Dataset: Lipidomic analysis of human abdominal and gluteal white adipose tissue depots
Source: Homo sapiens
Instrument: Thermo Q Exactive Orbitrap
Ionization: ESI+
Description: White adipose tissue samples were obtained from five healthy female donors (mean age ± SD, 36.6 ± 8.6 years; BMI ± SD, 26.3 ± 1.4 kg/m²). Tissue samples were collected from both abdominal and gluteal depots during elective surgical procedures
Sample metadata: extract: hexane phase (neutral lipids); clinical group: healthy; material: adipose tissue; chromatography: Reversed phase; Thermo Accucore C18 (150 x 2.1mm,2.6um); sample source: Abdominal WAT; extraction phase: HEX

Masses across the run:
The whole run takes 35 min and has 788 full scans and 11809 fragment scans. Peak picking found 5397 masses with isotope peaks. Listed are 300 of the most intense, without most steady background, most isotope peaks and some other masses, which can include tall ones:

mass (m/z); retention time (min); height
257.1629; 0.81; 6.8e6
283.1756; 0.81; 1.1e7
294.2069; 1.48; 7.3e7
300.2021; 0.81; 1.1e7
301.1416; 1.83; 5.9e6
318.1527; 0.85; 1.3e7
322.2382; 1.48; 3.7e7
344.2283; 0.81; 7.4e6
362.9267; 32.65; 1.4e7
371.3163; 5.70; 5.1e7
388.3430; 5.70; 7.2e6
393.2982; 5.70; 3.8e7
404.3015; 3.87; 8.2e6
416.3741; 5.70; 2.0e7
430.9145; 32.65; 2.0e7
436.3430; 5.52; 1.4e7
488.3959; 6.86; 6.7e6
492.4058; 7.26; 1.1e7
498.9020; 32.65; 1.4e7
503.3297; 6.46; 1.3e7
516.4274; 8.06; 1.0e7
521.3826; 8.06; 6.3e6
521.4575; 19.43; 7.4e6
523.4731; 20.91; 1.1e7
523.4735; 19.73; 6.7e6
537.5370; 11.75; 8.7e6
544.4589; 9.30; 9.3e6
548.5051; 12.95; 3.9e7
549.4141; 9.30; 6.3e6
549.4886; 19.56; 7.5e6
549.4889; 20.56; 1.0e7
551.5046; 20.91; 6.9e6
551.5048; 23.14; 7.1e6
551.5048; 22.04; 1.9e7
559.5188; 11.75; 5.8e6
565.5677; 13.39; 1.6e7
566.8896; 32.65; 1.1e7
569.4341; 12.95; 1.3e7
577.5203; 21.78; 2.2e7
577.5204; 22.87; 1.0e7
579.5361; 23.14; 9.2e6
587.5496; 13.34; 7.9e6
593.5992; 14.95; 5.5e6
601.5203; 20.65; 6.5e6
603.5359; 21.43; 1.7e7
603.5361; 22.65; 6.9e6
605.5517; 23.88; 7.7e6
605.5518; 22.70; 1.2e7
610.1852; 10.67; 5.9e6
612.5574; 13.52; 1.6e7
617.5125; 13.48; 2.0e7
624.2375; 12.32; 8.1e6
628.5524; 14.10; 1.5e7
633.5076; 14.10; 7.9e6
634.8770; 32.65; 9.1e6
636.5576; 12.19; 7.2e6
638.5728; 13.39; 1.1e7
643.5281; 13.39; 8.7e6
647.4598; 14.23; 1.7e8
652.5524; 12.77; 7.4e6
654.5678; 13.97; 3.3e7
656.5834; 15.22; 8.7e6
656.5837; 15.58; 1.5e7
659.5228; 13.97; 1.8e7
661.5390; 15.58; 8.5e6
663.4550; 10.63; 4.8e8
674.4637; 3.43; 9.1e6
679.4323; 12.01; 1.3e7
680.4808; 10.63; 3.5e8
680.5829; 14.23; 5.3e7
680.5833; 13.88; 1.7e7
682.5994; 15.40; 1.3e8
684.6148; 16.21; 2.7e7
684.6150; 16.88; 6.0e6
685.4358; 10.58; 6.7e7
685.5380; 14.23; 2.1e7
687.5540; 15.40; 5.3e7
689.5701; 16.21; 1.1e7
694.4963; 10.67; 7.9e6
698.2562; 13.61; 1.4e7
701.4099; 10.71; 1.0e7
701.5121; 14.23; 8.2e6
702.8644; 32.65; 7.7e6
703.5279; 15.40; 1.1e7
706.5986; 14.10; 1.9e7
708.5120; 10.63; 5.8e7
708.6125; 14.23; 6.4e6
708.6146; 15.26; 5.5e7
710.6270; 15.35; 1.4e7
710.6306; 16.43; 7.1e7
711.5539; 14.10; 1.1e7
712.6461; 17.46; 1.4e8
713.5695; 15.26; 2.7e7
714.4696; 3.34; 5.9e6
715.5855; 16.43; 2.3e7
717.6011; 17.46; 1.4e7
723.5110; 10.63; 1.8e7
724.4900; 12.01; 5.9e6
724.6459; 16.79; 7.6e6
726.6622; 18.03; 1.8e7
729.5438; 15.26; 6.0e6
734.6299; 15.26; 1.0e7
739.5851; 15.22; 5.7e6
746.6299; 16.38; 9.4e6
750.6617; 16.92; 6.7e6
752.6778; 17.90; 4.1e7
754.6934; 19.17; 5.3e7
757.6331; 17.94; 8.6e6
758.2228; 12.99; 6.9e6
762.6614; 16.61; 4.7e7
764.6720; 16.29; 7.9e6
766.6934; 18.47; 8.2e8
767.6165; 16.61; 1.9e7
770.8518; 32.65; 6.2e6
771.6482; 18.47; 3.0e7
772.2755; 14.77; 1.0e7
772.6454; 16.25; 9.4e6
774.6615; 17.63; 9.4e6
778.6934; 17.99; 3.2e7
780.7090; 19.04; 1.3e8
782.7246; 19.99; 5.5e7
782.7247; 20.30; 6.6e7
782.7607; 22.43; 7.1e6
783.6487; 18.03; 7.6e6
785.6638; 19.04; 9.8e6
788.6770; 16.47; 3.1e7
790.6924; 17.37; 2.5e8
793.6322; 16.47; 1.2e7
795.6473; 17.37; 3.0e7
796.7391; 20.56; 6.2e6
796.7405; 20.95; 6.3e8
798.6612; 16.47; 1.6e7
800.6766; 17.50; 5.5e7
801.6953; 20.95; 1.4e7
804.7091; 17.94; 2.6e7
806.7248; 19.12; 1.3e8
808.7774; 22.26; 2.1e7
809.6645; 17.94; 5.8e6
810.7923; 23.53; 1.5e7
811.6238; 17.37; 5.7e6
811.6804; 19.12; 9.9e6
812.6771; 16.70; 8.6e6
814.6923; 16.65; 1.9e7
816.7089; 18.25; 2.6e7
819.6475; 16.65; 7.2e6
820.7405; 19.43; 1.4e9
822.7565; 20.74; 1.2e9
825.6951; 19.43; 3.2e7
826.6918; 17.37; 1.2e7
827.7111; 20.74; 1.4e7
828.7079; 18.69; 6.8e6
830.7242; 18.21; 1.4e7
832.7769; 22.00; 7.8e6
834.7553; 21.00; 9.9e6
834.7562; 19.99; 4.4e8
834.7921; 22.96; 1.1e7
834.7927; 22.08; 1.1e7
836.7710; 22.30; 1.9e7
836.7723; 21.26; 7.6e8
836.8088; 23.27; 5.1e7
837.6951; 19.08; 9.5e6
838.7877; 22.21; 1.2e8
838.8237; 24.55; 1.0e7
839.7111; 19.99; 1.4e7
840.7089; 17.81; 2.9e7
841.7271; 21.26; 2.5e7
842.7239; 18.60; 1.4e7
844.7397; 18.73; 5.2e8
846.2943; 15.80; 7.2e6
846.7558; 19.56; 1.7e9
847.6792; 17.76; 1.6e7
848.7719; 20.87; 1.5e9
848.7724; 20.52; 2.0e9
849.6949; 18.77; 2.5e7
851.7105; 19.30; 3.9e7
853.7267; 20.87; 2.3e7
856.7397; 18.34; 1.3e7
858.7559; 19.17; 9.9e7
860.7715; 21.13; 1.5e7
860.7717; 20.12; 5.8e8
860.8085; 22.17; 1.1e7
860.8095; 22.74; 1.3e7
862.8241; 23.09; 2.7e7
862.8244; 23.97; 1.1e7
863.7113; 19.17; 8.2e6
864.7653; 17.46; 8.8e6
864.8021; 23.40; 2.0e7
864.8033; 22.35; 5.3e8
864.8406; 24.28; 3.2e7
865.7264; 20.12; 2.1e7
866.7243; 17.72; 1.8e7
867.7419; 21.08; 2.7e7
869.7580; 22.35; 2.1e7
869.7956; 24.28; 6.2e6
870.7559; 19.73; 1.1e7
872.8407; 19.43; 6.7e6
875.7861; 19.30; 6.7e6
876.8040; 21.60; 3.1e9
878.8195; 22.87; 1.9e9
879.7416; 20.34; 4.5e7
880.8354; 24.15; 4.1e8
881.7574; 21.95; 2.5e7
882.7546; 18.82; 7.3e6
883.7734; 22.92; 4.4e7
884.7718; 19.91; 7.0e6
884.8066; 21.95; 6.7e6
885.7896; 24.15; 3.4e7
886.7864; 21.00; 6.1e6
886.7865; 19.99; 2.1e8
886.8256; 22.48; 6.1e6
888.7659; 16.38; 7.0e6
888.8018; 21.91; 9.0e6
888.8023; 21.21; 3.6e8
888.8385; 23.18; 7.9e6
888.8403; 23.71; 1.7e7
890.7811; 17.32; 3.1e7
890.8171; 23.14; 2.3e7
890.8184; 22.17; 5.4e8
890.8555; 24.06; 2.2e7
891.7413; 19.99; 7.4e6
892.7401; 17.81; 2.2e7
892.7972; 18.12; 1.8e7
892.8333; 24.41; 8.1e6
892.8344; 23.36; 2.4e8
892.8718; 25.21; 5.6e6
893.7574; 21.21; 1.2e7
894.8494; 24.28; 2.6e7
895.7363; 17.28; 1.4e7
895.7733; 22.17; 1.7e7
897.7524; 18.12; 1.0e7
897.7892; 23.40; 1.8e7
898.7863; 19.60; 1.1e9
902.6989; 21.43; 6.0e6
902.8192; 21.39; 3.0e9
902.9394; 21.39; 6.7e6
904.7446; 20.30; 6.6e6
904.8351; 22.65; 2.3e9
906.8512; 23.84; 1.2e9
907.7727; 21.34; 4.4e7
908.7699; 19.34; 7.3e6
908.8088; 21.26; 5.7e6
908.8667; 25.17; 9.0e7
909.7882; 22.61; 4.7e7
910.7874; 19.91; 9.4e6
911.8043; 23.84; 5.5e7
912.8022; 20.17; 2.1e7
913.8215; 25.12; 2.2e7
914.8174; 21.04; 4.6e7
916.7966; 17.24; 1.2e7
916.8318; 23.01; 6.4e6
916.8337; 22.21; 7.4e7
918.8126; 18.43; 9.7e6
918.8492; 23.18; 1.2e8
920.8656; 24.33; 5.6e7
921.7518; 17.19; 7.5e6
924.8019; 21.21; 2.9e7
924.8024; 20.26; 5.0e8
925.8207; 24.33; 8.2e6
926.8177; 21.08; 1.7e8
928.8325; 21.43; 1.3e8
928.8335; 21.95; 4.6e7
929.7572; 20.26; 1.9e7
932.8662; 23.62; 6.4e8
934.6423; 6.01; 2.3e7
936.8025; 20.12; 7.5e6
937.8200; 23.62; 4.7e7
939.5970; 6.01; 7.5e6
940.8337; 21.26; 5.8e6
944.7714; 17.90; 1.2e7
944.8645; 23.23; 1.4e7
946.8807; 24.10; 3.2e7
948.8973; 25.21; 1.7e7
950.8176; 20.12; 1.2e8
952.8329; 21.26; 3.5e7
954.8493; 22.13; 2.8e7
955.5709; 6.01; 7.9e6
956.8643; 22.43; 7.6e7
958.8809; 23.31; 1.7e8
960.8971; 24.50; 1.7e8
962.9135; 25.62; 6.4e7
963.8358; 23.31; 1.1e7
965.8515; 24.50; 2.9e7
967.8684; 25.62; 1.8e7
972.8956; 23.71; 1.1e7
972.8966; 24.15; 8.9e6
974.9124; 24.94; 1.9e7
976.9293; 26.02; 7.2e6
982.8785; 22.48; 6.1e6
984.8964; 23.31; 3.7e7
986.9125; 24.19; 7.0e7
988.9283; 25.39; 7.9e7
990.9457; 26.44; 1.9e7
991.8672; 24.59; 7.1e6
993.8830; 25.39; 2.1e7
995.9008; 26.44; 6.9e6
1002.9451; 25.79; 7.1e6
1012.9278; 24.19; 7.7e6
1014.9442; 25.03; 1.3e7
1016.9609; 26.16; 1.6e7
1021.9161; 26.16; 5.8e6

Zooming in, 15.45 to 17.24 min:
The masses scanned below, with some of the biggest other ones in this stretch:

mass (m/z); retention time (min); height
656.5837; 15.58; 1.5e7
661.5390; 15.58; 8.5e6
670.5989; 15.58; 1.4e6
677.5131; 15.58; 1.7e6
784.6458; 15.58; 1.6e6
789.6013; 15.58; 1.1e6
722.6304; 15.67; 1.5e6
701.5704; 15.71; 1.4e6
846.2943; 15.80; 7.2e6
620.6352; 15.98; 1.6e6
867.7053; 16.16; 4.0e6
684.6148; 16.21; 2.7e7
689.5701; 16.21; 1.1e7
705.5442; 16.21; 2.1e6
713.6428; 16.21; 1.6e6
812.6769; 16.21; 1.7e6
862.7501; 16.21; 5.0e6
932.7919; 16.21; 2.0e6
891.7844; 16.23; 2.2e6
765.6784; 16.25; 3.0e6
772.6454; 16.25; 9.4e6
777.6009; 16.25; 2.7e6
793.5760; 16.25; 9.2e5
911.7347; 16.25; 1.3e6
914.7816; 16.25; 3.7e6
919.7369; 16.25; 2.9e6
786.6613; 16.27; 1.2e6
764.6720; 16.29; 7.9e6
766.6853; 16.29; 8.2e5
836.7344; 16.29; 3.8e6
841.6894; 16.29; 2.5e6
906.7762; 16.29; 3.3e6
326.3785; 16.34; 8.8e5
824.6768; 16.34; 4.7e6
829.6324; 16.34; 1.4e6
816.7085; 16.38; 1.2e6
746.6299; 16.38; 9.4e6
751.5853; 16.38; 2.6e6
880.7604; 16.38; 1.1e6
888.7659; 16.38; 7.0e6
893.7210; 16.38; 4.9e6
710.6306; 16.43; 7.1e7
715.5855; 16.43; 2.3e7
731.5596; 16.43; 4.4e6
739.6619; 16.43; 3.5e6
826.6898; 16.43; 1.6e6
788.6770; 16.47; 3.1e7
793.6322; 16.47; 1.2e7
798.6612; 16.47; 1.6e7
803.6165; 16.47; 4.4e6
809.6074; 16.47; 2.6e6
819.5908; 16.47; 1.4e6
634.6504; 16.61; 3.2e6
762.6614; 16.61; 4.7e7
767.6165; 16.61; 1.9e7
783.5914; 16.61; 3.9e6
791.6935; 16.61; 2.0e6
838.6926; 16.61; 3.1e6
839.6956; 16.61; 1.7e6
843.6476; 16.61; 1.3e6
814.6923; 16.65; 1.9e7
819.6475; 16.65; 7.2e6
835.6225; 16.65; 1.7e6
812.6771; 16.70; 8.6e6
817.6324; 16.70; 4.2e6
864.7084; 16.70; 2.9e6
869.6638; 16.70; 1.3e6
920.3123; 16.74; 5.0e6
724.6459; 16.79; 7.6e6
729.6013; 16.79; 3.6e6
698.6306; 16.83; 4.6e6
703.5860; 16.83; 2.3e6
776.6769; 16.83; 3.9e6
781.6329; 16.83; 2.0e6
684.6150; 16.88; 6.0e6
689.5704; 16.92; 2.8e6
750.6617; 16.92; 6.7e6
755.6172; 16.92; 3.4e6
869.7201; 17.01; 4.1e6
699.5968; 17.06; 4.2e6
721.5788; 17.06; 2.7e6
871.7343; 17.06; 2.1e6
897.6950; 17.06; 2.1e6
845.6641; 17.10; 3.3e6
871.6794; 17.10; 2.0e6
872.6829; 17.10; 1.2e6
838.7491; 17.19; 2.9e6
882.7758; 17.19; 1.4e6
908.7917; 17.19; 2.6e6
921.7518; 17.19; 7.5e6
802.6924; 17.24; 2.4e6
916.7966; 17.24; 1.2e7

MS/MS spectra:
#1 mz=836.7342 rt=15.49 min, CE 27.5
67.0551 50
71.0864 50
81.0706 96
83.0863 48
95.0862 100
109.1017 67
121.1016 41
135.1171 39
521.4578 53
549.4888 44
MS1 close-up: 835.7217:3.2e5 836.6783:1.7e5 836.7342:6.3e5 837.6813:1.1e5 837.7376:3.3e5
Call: Assigned ions: 95.0862 C7H11+, 81.0706 C6H9+. Tentative composition C51H98NO7+.

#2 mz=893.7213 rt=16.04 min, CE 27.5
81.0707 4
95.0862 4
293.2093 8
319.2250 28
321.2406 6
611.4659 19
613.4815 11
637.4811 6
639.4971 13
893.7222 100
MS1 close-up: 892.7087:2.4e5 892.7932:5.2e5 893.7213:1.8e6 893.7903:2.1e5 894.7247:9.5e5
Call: Fragments: 611.4659 C37H64NaO5+, 319.2250 C18H32NaO3+. Tentative composition C55H98NaO7+.

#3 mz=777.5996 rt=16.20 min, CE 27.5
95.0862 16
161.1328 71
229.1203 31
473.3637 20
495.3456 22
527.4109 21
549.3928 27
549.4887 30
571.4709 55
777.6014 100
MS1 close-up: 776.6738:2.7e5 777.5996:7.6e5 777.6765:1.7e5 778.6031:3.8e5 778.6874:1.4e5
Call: Tentative composition C48H82NaO6+.

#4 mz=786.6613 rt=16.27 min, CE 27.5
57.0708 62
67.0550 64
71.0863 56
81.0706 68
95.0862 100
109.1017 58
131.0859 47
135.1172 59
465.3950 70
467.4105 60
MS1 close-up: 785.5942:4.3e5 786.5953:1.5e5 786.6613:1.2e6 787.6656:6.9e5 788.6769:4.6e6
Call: Fragments: 465.3950 C29H53O4+, 95.0862 C7H11+. C49H88NO6+; most likely C49H84O6 as [M+NH4]+. No structure assigned.

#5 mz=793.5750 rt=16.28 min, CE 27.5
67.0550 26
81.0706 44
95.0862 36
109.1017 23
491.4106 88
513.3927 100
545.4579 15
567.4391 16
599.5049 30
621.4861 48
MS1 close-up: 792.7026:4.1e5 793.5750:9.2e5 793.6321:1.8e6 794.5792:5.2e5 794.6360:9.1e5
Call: Comes out with scan 3, and the two masses fit one molecule, C48H82O6, as [M+Na]+ there and [M+K]+ here. So this ion is probably C48H82KO6+.

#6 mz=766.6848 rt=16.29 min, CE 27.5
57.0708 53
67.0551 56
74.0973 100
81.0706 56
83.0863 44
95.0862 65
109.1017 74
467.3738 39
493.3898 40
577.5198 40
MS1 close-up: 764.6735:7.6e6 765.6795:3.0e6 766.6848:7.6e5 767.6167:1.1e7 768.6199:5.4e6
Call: By mass alone: 109.1017 C8H13+, 95.0862 C7H11+, 81.0706 C6H9+, 74.0973 C4H12N+, 67.0551 C5H7+. No formula scored well. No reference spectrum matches.

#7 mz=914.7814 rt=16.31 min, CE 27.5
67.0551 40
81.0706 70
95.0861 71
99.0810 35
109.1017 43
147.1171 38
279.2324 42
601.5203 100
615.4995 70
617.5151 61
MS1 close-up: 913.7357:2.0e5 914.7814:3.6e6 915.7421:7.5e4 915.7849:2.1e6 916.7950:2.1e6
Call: Tentative composition C57H104NO7+.

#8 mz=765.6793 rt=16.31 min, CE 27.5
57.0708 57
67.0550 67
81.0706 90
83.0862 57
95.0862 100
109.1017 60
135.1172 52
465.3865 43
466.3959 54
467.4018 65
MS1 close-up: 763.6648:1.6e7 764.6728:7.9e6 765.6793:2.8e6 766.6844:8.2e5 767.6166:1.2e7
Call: By mass alone: 109.1017 C8H13+, 95.0862 C7H11+, 83.0862 C6H11+, 81.0706 C6H9+, 67.0550 C5H7+. No formula scored well. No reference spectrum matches.

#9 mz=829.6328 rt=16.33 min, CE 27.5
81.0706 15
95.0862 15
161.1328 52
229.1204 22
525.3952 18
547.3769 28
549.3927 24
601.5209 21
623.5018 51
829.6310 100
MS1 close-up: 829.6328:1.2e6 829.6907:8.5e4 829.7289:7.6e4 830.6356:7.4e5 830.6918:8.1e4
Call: Tentative composition C52H86NaO6+.

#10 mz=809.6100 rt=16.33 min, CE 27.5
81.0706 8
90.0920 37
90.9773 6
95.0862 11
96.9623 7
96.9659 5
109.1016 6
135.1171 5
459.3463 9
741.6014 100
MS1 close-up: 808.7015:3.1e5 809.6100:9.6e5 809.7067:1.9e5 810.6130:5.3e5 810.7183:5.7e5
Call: Composition C49H86KO6+; not identified further. Another ion of the same compound would help confirm this.

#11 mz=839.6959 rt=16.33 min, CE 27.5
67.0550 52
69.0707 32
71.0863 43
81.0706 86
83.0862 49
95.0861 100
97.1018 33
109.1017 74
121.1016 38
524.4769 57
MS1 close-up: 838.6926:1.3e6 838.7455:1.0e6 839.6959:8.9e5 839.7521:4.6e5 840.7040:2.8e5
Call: Tentative composition C53H92NO6+.

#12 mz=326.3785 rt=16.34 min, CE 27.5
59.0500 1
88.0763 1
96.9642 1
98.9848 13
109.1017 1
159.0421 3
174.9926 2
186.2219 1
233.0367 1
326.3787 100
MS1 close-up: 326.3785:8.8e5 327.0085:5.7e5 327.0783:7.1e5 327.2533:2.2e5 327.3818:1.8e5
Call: Tentative composition C22H48N+.

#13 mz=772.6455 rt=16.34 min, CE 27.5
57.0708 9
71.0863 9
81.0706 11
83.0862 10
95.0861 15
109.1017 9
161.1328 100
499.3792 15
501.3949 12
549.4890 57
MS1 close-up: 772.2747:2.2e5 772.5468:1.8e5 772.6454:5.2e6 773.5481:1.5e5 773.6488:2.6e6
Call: Elutes with scan 3, and the two masses fit one molecule, C48H82O6, as [M+Na]+ there and [M+NH4]+ here. Without that clue: Tentative composition C46H87NNaO6+. Another ion of the same compound would help confirm this.

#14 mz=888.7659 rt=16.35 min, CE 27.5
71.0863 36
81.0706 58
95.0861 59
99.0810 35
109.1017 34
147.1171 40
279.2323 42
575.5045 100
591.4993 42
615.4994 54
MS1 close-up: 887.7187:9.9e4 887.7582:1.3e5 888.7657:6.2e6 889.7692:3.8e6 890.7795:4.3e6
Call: Peaks explained: 615.4994 C39H67O5+, 591.4993 C37H67O5+, 575.5045 C37H67O4+, 279.2323 C18H31O2+, 95.0861 C7H11+, 81.0706 C6H9+. Tentative composition C55H102NO7+.

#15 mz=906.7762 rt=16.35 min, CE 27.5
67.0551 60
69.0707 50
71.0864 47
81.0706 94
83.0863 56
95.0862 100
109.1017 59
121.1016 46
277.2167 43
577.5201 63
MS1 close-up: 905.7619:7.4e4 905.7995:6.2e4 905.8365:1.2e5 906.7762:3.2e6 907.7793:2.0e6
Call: Peaks explained: 577.5201 C37H69O4+, 109.1017 C8H13+, 95.0862 C7H11+, 83.0863 C6H11+, 81.0706 C6H9+, 67.0551 C5H7+. Tentative composition C55H104NO8+.

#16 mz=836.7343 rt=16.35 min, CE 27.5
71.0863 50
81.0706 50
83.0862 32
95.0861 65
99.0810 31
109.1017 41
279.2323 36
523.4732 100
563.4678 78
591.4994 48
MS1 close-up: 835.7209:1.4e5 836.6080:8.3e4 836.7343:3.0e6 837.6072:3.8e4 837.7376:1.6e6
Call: Tentative composition C51H98NO7+.

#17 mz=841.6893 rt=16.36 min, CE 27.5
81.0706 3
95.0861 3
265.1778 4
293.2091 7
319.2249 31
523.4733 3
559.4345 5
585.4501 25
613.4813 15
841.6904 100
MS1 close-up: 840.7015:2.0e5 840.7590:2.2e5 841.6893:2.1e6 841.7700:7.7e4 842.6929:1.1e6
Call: Assigned product ions: 613.4813 C37H66NaO5+, 585.4501 C35H62NaO5+, 559.4345 C33H60NaO5+, 319.2249 C18H32NaO3+. Tentative composition C51H94NaO7+.

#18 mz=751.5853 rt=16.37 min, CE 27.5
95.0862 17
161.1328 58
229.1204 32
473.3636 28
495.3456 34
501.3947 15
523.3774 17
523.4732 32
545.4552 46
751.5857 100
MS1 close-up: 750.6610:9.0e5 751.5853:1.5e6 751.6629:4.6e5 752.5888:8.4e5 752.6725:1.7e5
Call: C46H80NaO6+; most likely C46H80O6 as [M+Na]+. No structure assigned. Class: Glycerolipids. Another ion of the same compound would help confirm this.

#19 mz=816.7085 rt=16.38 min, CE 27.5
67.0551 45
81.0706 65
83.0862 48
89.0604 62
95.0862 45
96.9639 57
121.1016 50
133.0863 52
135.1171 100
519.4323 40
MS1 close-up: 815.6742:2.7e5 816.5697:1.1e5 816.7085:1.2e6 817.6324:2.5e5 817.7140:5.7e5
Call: Peaks explained: 95.0862 C7H11+, 83.0862 C6H11+, 81.0706 C6H9+. Tentative composition C51H94NO6+.

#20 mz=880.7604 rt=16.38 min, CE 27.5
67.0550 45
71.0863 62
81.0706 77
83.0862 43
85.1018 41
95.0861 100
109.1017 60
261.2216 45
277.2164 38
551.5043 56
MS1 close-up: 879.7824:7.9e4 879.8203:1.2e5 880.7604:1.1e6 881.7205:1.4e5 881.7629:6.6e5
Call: Tentative composition C53H102NO8+.

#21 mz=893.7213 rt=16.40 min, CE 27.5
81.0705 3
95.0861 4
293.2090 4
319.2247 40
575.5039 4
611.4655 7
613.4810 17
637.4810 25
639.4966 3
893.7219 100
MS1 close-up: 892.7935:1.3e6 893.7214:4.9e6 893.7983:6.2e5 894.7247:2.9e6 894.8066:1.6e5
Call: Fragment formulas: 611.4655 C37H64NaO5+, 575.5039 C35H68NaO4+, 95.0861 C7H11+, 81.0705 C6H9+. Tentative composition C55H98NaO7+.

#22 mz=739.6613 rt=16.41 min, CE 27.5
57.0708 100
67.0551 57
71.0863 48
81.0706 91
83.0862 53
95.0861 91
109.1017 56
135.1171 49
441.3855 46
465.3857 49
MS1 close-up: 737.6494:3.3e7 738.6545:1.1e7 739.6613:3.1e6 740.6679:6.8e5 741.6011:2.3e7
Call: By mass alone: 109.1017 C8H13+, 95.0861 C7H11+, 81.0706 C6H9+, 67.0551 C5H7+, 57.0708 C4H9+. No formula scored well. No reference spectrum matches.

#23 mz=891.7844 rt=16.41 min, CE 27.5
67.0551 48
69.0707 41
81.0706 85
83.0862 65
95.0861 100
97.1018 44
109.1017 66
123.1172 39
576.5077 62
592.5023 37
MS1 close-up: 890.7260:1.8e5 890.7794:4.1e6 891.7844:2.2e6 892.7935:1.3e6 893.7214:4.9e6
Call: Tentative composition C55H104NO7+.

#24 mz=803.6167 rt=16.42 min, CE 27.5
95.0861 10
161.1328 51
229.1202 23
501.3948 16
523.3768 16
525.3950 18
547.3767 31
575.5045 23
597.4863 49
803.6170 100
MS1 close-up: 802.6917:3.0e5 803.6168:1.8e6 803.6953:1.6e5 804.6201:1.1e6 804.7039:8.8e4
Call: Fragment formulas: 597.4863 C37H66NaO4+, 161.1328 C12H17+. C50H84NaO6+; most likely C50H84O6 as [M+Na]+. No structure assigned.

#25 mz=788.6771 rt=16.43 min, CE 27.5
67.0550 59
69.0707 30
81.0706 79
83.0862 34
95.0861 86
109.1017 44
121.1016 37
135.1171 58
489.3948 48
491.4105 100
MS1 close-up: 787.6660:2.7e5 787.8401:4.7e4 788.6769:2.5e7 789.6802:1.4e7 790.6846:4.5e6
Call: Appears at about the same time as scan 10, and the two masses fit one molecule, C49H86O6, as [M+K]+ there and [M+NH4]+ here. Assigned ions: 491.4105 C31H55O4+, 489.3948 C31H53O4+, 109.1017 C8H13+, 95.0861 C7H11+, 81.0706 C6H9+, 67.0550 C5H7+. [M+NH4]+ of TG 46:4, C49H86O6 (rule-based lipid annotation).

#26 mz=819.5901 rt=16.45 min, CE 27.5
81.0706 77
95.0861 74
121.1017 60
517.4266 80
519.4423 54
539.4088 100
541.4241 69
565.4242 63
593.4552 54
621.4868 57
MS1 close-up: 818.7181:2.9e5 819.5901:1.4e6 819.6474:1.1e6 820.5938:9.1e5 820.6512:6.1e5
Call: Elutes with scan 24, and the two masses fit one molecule, C50H84O6, as [M+Na]+ there and [M+K]+ here. The ion is then C50H84KO6+.

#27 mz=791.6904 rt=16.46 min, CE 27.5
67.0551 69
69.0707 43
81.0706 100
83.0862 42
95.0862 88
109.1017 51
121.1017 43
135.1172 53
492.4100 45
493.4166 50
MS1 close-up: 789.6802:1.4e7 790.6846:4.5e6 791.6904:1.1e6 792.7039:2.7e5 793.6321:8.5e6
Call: Tentative composition C48H91N2O6+. Another ion of the same compound would help confirm this.

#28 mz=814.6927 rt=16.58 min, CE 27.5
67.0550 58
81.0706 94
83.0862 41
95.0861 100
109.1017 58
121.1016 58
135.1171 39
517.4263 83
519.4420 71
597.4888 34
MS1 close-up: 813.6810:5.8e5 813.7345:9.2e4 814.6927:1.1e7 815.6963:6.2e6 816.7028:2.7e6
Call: Assigned ions: 517.4263 C33H57O4+, 95.0861 C7H11+, 81.0706 C6H9+. triacylglycerol; TG 48:5; C51H88O6; [M+NH4]+.

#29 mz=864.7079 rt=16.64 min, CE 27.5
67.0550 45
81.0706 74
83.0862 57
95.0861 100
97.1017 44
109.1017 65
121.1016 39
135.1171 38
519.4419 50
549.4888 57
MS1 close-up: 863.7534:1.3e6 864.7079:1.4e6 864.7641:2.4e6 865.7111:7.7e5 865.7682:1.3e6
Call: Fragments: 549.4888 C35H65O4+, 109.1017 C8H13+, 95.0861 C7H11+, 81.0706 C6H9+. Tentative composition C55H94NO6+. The spectrum may be mixed.

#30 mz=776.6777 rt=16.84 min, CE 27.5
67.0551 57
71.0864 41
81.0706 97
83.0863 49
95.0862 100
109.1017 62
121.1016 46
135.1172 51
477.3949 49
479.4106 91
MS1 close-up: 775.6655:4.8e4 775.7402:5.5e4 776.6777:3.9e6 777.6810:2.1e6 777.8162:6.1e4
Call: Assigned ions: 95.0862 C7H11+, 81.0706 C6H9+. Level 3: TG 45:3 | C48H86O6 | [M+NH4]+. Sum composition; the individual chains are not resolved.

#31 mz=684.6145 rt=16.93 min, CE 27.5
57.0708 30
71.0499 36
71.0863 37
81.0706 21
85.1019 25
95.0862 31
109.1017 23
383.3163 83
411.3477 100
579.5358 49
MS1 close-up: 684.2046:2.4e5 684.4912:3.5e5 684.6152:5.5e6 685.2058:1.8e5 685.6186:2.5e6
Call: Assigned ions: 579.5358 C37H71O4+, 411.3477 C25H47O4+, 383.3163 C23H43O4+. Lipid: TG 38:0 (C41H78O6, [M+NH4]+). Sum composition; the individual chains are not resolved.

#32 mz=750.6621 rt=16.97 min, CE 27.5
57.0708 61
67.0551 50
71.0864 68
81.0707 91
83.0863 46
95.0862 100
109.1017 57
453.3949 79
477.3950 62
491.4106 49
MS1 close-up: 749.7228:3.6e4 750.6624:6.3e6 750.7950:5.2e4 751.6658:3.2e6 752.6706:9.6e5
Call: Fragments: 453.3949 C28H53O4+, 95.0862 C7H11+, 81.0707 C6H9+. Level 3: TG 43:2 | C46H84O6 | [M+NH4]+.

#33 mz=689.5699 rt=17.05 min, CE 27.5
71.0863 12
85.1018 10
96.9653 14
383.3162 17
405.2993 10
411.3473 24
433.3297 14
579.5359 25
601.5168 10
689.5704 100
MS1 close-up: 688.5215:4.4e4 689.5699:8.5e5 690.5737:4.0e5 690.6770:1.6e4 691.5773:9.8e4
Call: Appears at about the same time as scan 31, and the two masses fit one molecule, C41H78O6, as [M+NH4]+ there and [M+Na]+ here. The ion is then C41H78NaO6+.

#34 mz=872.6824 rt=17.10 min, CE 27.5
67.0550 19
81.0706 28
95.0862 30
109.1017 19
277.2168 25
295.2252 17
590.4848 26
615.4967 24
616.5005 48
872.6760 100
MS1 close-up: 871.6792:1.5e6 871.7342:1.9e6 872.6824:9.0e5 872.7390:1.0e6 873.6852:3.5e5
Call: Tentative composition C55H92NaO6+. Class: Glycerolipids. What was isolated is the M+1 isotope of that ion. The spectrum may be mixed.

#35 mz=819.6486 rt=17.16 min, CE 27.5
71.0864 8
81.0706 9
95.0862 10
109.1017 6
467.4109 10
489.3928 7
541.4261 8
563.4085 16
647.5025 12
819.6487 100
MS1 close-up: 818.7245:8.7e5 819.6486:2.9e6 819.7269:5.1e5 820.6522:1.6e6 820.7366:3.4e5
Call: This mass peaks at the same time as that of scan 28, and together they fit one molecule, C51H88O6, as [M+NH4]+ there and [M+Na]+ here. That would make the ion C51H88NaO6+.

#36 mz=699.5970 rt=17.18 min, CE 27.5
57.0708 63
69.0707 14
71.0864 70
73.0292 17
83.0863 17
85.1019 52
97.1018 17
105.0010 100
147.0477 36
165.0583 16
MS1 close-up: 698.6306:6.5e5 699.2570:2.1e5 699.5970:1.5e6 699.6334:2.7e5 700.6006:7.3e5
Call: Fragments: 105.0010 C3H5O2S+, 71.0864 C5H11+. C42H83O5S+; most likely C42H82O5S as [M+H]+. No structure assigned.
Candidates for C42H82O5S [M+H]+, with the chance of each: octadecyl 3-(3-octadecoxy-3-oxopropyl)sulfinylpropanoate, CCCCCCCCCCCCCCCCCCOC(=O)CCS(=O)CCC(=O)OCCCCCCCCCCCCCCCCCC 26%; something else 74%

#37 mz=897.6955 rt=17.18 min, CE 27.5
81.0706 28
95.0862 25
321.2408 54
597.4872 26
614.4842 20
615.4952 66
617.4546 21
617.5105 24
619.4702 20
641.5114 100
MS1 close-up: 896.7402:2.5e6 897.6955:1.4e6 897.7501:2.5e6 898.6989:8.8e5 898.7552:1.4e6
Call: Assigned product ions: 597.4872 C37H66NaO4+, 321.2408 C18H34NaO3+, 81.0706 C6H9+. Composition C57H94NaO6+; not identified further. Class: Glycerolipids. The spectrum may be mixed.

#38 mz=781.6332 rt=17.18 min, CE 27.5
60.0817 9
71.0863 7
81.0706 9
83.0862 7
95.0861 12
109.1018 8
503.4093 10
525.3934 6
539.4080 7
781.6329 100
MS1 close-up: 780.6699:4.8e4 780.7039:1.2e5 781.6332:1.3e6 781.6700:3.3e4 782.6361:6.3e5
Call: This mass peaks at the same time as that of scan 30, and together they fit one molecule, C48H86O6, as [M+NH4]+ there and [M+Na]+ here. That would make the ion C48H86NaO6+.

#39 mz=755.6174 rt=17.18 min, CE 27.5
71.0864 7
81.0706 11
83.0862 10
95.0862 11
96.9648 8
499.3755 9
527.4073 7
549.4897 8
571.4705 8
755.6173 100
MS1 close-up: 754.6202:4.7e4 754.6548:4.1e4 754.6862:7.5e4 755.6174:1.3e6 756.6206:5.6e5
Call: This mass peaks at the same time as that of scan 32, and the two masses fit one molecule, C46H84O6, as [M+NH4]+ there and [M+Na]+ here. So this ion is probably C46H84NaO6+.

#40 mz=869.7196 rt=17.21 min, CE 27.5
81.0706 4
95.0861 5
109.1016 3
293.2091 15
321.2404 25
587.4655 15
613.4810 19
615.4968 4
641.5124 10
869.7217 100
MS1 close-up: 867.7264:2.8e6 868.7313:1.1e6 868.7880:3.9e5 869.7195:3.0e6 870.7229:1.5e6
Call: Composition C53H98NaO7+; not identified further.

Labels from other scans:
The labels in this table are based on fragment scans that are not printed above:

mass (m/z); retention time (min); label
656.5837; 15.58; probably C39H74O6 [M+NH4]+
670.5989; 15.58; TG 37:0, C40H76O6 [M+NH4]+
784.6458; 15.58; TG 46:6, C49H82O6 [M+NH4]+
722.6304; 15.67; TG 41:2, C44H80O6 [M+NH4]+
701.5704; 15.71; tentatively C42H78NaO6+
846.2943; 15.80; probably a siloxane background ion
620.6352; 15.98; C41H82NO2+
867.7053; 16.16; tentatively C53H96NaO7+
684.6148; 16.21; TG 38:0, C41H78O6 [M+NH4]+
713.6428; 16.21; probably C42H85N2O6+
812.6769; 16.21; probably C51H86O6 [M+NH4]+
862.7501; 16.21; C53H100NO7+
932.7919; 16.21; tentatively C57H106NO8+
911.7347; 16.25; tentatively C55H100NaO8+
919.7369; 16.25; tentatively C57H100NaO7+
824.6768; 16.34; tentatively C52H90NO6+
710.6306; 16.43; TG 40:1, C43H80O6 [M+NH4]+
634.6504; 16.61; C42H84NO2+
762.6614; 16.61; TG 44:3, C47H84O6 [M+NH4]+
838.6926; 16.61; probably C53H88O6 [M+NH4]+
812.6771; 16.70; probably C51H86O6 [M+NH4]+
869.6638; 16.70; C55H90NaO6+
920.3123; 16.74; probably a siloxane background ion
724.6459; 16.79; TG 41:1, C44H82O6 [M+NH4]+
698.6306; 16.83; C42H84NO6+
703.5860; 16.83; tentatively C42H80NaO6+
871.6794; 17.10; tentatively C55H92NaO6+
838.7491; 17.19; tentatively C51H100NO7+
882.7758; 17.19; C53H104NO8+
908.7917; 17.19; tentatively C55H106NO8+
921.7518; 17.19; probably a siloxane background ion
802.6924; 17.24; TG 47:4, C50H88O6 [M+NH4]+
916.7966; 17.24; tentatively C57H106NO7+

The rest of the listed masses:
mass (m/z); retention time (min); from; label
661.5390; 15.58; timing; probably [M+Na]+ of the molecule that gives 656.5837 (C39H74O6)
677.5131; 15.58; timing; probably [M+K]+ of the molecule that gives 656.5837 (C39H74O6)
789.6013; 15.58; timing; probably [M+Na]+ of the molecule that gives 784.6458 (TG 46:6)
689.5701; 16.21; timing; probably [M+Na]+ of the molecule that gives 684.6148 (TG 38:0)
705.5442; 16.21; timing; probably [M+K]+ of the molecule that gives 684.6148 (TG 38:0)
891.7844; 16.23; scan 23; perhaps an isotope peak of C55H104NO7+
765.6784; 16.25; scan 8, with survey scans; probably an isotope peak of 764.6720
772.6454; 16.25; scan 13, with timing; tentatively C46H87NNaO6+, though it may just be [M+NH4]+ of the molecule that gives 777.6009 (tentatively C48H82O6)
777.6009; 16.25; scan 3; tentatively C48H82NaO6+, which with 793.5760 fits [M+Na]+ of C48H82O6
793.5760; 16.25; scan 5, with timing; probably [M+K]+ of the molecule that gives 777.6009 (tentatively C48H82O6)
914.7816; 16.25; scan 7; tentatively C57H104NO7+
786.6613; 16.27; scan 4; probably C49H84O6 [M+NH4]+
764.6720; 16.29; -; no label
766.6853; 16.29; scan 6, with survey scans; probably an isotope peak of 764.6720
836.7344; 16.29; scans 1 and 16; tentatively C51H98NO7+
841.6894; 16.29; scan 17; tentatively C51H94NaO7+
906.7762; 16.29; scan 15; tentatively C55H104NO8+
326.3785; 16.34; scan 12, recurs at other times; tentatively C22H48N+ (perhaps background, or a peak's tail)
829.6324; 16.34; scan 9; tentatively C52H86NaO6+
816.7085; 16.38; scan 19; tentatively C51H94NO6+
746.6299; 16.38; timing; probably [M+NH4]+ of the molecule that gives 751.5853 (C46H80O6)
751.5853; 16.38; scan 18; probably C46H80O6 [M+Na]+
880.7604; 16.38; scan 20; tentatively C53H102NO8+
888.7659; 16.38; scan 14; tentatively C55H102NO7+
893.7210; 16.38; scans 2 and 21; tentatively C55H98NaO7+
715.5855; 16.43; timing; probably [M+Na]+ of the molecule that gives 710.6306 (TG 40:1)
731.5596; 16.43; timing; probably [M+K]+ of the molecule that gives 710.6306 (TG 40:1)
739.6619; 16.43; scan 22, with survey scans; probably an isotope peak of 736.6460
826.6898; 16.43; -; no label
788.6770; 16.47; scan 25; TG 46:4, C49H86O6 [M+NH4]+
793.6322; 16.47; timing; probably [M+Na]+ of the molecule that gives 788.6770 (TG 46:4)
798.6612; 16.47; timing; probably [M+NH4]+ of the molecule that gives 803.6165 (C50H84O6)
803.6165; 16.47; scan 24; probably C50H84O6 [M+Na]+
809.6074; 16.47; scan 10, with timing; probably [M+K]+ of the molecule that gives 788.6770 (TG 46:4)
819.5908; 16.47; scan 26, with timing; probably [M+K]+ of the molecule that gives 803.6165 (C50H84O6)
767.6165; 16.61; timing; probably [M+Na]+ of the molecule that gives 762.6614 (TG 44:3)
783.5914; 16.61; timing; probably [M+K]+ of the molecule that gives 762.6614 (TG 44:3)
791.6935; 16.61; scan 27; tentatively C48H91N2O6+
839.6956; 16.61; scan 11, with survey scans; probably an isotope peak of 838.6926
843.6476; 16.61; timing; probably [M+Na]+ of the molecule that gives 838.6926 (C53H88O6)
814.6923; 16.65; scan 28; TG 48:5, C51H88O6 [M+NH4]+
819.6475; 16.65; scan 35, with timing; probably [M+Na]+ of the molecule that gives 814.6923 (TG 48:5)
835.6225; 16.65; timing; probably [M+K]+ of the molecule that gives 814.6923 (TG 48:5)
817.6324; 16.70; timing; probably [M+Na]+ of the molecule that gives 812.6771 (C51H86O6)
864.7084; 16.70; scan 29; tentatively C55H94NO6+ (the spectrum may be mixed)
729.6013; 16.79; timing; probably [M+Na]+ of the molecule that gives 724.6459 (TG 41:1)
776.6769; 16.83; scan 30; TG 45:3, C48H86O6 [M+NH4]+
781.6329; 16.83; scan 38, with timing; probably [M+Na]+ of the molecule that gives 776.6769 (TG 45:3)
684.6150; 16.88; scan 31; TG 38:0, C41H78O6 [M+NH4]+
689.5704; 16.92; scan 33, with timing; probably [M+Na]+ of the molecule that gives 684.6150 (TG 38:0)
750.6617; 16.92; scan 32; TG 43:2, C46H84O6 [M+NH4]+
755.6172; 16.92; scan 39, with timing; probably [M+Na]+ of the molecule that gives 750.6617 (TG 43:2)
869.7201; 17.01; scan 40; probably C53H98NaO7+
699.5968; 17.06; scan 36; probably C42H82O5S [M+H]+
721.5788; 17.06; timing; probably [M+Na]+ of the molecule that gives 699.5968 (C42H82O5S)
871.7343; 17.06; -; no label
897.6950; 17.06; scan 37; C57H94NaO6+ (the spectrum may be mixed)
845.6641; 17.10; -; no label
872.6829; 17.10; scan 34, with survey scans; probably an isotope peak of 871.6794

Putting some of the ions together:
- At 15.58 min, 2 masses probably come from one molecule, TG 46:6 (C49H82O6): 784.6458 [M+NH4]+ and 789.6013 [M+Na]+.
- At 15.58 min, 3 masses probably come from one molecule, C39H74O6: 656.5837 [M+NH4]+, 661.5390 [M+Na]+ and 677.5131 [M+K]+.
- At 16.21 min, 3 masses probably come from one molecule, TG 38:0 (C41H78O6): 684.6148 [M+NH4]+, 689.5701 [M+Na]+ and 705.5442 [M+K]+.
- At 16.25 min, 2 masses probably come from one molecule, C48H82O6: 777.6009 [M+Na]+ and 793.5760 [M+K]+.
- At 16.38 min, 2 masses probably come from one molecule, C46H80O6: 751.5853 [M+Na]+ and 746.6299 [M+NH4]+.
- At 16.43 min, 3 masses probably come from one molecule, TG 40:1 (C43H80O6): 710.6306 [M+NH4]+, 715.5855 [M+Na]+ and 731.5596 [M+K]+.
- At 16.47 min, 3 masses probably come from one molecule, TG 46:4 (C49H86O6): 788.6770 [M+NH4]+, 793.6322 [M+Na]+ and 809.6074 [M+K]+.
- At 16.47 min, 3 masses probably come from one molecule, C50H84O6: 803.6165 [M+Na]+, 798.6612 [M+NH4]+ and 819.5908 [M+K]+.
- At 16.61 min, 3 masses probably come from one molecule, TG 44:3 (C47H84O6): 762.6614 [M+NH4]+, 767.6165 [M+Na]+ and 783.5914 [M+K]+.
- At 16.61 min, 2 masses probably come from one molecule, C53H88O6: 838.6926 [M+NH4]+ and 843.6476 [M+Na]+.
- At 16.65 min, 3 masses probably come from one molecule, TG 48:5 (C51H88O6): 814.6923 [M+NH4]+, 819.6475 [M+Na]+ and 835.6225 [M+K]+.
- At 16.70 min, 2 masses probably come from one molecule, C51H86O6: 812.6771 [M+NH4]+ and 817.6324 [M+Na]+.
- At 16.79 min, 2 masses probably come from one molecule, TG 41:1 (C44H82O6): 724.6459 [M+NH4]+ and 729.6013 [M+Na]+.
- At 16.83 min, 2 masses probably come from one molecule, TG 45:3 (C48H86O6): 776.6769 [M+NH4]+ and 781.6329 [M+Na]+.
- At 16.88 min, 2 masses probably come from one molecule, TG 38:0 (C41H78O6): 684.6150 [M+NH4]+ and 689.5704 [M+Na]+.
- At 16.92 min, 2 masses probably come from one molecule, TG 43:2 (C46H84O6): 750.6617 [M+NH4]+ and 755.6172 [M+Na]+.
- At 17.06 min, 2 masses probably come from one molecule, C42H82O5S: 699.5968 [M+H]+ and 721.5788 [M+Na]+.